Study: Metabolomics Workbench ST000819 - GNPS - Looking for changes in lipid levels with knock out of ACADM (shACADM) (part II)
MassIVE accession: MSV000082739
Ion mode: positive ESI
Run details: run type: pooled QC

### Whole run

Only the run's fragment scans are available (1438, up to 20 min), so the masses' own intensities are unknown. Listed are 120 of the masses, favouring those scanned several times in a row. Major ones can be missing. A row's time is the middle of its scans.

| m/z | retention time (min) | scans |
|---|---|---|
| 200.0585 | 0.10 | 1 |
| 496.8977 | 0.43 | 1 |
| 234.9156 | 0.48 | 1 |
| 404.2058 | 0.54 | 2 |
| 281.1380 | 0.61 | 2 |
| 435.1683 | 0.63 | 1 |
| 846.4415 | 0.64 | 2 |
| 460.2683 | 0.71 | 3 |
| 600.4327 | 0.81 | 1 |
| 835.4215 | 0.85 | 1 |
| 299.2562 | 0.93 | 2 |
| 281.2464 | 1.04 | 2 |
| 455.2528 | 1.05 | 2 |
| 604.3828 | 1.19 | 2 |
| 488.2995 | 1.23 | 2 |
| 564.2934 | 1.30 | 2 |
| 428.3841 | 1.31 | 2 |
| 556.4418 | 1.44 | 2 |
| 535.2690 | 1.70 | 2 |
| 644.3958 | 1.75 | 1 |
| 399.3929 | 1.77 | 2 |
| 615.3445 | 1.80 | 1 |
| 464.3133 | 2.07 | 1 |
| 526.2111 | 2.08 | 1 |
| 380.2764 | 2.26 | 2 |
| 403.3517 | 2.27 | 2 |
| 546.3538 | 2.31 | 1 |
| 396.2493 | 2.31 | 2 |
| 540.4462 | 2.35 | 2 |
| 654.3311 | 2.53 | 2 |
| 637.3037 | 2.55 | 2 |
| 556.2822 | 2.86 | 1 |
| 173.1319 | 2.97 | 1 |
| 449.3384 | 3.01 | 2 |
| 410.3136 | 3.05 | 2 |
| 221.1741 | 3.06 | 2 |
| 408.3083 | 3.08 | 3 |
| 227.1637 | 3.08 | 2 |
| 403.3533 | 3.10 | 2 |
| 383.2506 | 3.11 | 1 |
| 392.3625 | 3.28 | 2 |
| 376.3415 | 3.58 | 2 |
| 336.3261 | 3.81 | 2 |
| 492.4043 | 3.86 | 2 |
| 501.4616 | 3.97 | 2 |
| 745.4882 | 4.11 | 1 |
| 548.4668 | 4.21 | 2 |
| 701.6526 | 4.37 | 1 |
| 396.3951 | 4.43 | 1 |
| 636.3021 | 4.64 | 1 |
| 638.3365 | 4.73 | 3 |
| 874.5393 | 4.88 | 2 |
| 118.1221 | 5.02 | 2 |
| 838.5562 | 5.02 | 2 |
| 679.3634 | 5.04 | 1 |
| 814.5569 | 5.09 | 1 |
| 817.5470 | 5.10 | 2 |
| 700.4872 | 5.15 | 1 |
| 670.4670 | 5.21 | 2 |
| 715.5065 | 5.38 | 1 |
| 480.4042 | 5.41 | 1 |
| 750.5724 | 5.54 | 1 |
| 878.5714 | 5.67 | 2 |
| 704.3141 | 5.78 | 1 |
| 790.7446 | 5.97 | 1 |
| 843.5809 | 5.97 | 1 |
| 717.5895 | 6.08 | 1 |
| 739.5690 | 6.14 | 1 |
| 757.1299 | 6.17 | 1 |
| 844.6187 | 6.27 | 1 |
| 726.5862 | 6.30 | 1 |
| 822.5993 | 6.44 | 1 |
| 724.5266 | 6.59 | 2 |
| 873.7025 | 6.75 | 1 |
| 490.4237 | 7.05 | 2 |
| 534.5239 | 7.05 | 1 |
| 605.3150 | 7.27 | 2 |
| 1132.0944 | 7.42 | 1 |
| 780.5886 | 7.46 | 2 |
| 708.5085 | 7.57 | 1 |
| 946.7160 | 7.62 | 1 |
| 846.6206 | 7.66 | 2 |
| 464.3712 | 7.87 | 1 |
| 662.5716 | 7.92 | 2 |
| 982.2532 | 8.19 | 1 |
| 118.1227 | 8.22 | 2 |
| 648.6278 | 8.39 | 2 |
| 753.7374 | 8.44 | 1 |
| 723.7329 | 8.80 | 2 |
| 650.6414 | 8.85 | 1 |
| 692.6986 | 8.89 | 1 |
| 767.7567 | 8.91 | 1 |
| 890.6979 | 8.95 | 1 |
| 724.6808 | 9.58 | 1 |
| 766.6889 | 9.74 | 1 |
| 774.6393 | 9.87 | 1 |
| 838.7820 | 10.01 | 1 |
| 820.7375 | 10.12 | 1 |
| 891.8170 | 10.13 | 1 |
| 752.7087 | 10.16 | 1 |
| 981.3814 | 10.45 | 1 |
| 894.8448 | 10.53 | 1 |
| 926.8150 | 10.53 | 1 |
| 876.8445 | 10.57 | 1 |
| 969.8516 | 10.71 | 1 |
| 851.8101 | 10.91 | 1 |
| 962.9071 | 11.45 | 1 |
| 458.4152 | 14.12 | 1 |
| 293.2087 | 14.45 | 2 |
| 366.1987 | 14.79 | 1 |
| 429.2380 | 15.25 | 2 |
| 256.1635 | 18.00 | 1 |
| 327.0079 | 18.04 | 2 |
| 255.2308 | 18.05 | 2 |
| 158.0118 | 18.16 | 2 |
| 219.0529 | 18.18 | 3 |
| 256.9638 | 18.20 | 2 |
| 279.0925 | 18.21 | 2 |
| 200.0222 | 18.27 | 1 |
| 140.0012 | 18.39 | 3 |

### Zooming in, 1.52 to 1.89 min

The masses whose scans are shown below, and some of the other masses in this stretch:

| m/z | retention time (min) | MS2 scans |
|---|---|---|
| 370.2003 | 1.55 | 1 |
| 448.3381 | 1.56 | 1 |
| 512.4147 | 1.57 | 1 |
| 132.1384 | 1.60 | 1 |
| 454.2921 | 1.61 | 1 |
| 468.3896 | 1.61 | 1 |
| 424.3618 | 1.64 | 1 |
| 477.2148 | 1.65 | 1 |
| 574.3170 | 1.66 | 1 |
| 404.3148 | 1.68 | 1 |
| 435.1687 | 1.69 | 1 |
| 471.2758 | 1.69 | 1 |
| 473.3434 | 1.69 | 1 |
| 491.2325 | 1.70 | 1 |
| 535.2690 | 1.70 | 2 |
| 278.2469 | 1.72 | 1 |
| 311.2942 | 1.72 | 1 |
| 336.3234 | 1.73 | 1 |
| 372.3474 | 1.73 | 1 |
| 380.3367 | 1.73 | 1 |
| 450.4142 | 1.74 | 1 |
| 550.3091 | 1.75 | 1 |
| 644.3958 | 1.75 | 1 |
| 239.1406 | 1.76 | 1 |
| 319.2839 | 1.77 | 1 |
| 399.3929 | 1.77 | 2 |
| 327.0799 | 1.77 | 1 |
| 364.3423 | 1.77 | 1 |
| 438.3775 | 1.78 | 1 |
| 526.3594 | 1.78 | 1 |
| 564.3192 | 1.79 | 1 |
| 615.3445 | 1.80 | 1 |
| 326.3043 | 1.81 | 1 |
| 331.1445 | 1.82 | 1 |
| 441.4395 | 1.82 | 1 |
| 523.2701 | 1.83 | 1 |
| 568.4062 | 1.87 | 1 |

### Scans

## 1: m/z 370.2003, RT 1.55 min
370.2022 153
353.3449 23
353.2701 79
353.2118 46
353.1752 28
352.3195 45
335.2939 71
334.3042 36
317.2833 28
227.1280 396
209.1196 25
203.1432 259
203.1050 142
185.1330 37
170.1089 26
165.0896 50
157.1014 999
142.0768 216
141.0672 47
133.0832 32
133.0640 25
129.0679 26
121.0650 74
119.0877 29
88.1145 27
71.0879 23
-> Ion formula probably C22H28NO4+. Another ion of the same compound would help confirm this.
Peak assignments: 121.0650 = C8H9O+ | 142.0768 = C11H10+• | 157.1014 = C12H13+ | 203.1432 = C14H19O+ | 227.1280 = C12H19O4+ | 370.2022 = precursor

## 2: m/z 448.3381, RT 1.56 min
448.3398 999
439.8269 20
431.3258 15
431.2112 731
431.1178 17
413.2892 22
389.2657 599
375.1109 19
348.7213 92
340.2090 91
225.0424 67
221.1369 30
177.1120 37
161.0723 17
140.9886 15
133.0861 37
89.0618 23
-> Ion formula probably C25H47NNaO4+.

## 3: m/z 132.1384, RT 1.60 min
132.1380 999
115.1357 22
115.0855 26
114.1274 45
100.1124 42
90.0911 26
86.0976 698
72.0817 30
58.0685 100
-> Composition C7H18NO+; not identified further.

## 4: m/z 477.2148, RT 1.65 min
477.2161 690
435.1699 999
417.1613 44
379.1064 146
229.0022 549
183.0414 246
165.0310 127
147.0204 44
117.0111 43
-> Ion formula probably C22H39O7P2+.
Peak assignments: 147.0204 = C5H8O3P+ | 165.0310 = C5H10O4P+ | 229.0022 = C5H11O6P2+ | 379.1064 = C15H25O7P2+ | 417.1613 = C19H31O6P2+ | 435.1699 = C19H33O7P2+ | 477.2161 = precursor

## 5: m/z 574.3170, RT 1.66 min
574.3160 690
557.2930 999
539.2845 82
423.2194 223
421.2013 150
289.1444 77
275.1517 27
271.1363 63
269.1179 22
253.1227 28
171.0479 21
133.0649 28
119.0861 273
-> Neutral losses: NH3 to 557.2930. Fragments with one fitting formula: 119.0861 C9H11+. No formula scored well. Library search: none.

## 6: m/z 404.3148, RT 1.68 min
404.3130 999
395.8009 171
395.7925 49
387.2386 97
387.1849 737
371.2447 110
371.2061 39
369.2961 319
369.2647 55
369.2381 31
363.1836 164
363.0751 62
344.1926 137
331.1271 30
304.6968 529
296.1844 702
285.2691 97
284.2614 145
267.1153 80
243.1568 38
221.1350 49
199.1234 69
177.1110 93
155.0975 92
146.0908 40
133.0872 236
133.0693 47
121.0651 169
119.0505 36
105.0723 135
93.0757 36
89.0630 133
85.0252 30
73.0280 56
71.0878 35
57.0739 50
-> Fragments with one fitting formula: 121.0651 C8H9O+, 73.0280 C3H5O2+. No formula scored well. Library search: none.

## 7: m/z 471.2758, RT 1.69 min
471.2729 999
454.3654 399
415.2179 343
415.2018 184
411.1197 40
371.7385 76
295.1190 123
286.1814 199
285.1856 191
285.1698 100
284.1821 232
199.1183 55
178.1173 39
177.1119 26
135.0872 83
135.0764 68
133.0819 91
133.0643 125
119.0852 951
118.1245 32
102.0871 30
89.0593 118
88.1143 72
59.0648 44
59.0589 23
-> Fragments with one fitting formula: 119.0852 C9H11+, 89.0593 C4H9O2+. No formula scored well. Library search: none.

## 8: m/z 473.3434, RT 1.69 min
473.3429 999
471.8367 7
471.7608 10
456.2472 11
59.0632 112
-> Composition C24H50NaO7+; not identified further. Another ion of the same compound would help confirm this.

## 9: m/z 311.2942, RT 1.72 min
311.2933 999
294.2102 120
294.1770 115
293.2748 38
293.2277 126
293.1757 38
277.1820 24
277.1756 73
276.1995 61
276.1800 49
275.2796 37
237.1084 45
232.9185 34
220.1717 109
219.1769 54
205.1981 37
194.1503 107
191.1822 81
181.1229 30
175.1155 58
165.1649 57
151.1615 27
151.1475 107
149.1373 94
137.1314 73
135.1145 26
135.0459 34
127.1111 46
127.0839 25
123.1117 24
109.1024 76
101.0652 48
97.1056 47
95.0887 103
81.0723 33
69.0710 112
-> Ion formula probably C20H39O2+.

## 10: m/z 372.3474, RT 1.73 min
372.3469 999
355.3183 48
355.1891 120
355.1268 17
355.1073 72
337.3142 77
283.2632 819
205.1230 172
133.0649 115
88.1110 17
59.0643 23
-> [M]+ of C22H46NO3; a weak lead is 2-hexadecanoyloxyethyl-(2-hydroxyethyl)-dimethylazanium, CCCCCCCCCCCCCCCC(=O)OCC[N+](C)(C)CCO or something close to it. A better scan would help confirm this.
Peak assignments: 283.2632 = C18H35O2+ | 372.3469 = precursor

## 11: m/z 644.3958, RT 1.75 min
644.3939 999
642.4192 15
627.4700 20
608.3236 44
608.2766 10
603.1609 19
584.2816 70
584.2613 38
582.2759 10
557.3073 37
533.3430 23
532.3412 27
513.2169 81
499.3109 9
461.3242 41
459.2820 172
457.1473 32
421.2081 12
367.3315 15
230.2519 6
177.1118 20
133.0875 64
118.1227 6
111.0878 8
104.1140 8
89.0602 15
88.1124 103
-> Fragments with one fitting formula: 89.0602 C4H9O2+, 88.1124 C5H14N+. No formula scored well. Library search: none.

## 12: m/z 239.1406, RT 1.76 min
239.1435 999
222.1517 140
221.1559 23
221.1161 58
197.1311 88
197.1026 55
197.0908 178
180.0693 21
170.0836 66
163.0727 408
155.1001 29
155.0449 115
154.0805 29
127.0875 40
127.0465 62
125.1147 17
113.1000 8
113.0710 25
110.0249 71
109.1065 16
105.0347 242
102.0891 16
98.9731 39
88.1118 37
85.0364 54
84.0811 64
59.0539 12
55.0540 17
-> Neutral losses: C2H2O to 197.1311. Fragments with one fitting formula: 155.0449 C6H7N2O3+, 127.0875 C6H11N2O+, 113.0710 C5H9N2O+, 88.1118 C5H14N+, 84.0811 C5H10N+. No formula scored well. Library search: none.

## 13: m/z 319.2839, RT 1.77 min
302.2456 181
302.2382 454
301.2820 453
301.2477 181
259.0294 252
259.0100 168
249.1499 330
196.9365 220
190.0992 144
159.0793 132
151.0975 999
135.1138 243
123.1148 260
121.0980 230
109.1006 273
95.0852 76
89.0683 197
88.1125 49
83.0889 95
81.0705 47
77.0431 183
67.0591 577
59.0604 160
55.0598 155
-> Ion formula probably C18H39O4+. Another ion of the same compound would help confirm this.

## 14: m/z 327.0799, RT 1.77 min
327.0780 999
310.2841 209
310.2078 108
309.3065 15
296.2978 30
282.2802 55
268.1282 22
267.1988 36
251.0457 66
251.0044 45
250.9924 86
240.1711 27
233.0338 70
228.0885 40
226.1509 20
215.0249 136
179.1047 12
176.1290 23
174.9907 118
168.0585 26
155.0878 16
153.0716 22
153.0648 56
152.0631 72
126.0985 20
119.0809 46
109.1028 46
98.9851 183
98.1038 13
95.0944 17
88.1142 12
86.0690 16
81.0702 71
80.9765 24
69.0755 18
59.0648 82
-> Fragments with one fitting formula: 119.0809 C4H11N2O2+, 81.0702 C6H9+. No formula scored well. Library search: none.

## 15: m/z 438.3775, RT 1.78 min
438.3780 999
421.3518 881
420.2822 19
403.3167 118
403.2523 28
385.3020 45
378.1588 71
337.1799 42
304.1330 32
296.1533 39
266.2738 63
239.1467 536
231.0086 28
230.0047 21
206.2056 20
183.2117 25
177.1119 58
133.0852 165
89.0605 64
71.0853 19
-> Ion C23H52NO6+, likely [M+NH4]+ of C23H48O6; structure open. Class: Organooxygen compounds. A better scan would help confirm this.
Chance of each structure for C23H48O6 [M+NH4]+: 2-[2-[2-[2-(2-tridecoxyethoxy)ethoxy]ethoxy]ethoxy]ethanol, CCCCCCCCCCCCCOCCOCCOCCOCCOCCO (41%) | not listed (59%)
Peak assignments: 421.3518 = C23H49O6+ | 438.3780 = precursor

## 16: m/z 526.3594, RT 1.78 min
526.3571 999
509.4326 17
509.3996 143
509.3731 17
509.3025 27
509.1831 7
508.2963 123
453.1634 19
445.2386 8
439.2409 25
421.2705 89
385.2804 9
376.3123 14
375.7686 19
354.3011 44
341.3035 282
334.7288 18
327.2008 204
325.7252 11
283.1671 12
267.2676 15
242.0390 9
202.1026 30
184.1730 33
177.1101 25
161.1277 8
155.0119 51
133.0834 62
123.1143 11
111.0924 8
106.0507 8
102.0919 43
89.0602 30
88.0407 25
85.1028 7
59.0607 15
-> Fragments with one fitting formula: 102.0919 C5H12NO+, 89.0602 C4H9O2+, 59.0607 C2H7N2+. No formula scored well. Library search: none.

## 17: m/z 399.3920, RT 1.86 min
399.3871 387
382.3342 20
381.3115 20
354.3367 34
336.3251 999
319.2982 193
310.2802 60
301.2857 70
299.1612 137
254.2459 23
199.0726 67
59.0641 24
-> Ranked ion formulas (unconfirmed): C24H51N2O2+, score 0.13. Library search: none.

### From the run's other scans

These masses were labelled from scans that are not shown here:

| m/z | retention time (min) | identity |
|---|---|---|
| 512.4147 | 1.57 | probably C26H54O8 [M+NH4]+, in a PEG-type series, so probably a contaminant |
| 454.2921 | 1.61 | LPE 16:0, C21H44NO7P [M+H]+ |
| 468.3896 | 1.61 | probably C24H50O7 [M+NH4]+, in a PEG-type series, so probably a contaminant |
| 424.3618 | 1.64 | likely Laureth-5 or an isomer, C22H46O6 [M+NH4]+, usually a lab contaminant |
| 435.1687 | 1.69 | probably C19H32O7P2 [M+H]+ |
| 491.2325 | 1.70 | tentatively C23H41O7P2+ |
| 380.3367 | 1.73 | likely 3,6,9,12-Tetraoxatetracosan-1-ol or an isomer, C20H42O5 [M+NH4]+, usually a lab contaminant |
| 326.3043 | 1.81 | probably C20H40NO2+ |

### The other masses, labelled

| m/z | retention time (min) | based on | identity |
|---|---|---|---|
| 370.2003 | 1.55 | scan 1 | tentatively C22H28NO4+ |
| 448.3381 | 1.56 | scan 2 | tentatively C25H47NNaO4+ |
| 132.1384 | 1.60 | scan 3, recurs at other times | probably C7H18NO+ (perhaps background, or a peak's tail) |
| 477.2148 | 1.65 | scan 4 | tentatively C22H39O7P2+ |
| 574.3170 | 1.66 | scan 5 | unknown |
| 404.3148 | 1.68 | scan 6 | unknown |
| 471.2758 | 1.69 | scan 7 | unknown |
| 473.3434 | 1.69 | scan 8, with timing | probably [M+Na]+ of the molecule that gives 468.3896 (C24H50O7), in a PEG-type series, so probably a contaminant |
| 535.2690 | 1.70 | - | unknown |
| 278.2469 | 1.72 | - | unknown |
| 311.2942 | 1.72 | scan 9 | tentatively C20H39O2+ |
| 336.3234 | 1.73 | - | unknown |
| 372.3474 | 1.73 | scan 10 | tentatively 2-hexadecanoyloxyethyl-(2-hydroxyethyl)-dimethylazanium or an isomer, C22H46NO3 [M]+ |
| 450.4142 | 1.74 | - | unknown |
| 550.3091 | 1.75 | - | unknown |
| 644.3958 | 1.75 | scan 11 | unknown |
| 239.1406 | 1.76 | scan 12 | unknown |
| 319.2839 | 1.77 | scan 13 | tentatively C18H39O4+ |
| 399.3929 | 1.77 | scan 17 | unknown |
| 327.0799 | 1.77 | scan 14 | unknown |
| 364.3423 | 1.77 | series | likely a PEG-type polymer or detergent, in a series with steps of C2H4O |
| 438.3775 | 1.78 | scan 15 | probably C23H48O6 [M+NH4]+, in a PEG-type series, so probably a contaminant |
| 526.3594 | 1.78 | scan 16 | unknown |
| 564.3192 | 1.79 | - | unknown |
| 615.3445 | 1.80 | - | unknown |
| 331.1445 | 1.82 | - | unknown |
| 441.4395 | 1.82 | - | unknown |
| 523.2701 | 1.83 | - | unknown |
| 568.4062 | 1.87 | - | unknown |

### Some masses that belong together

- At 1.61 min, 2 masses probably come from one molecule, C24H50O7, in a PEG-type series, so probably a contaminant: 468.3896 [M+NH4]+ and 473.3434 [M+Na]+.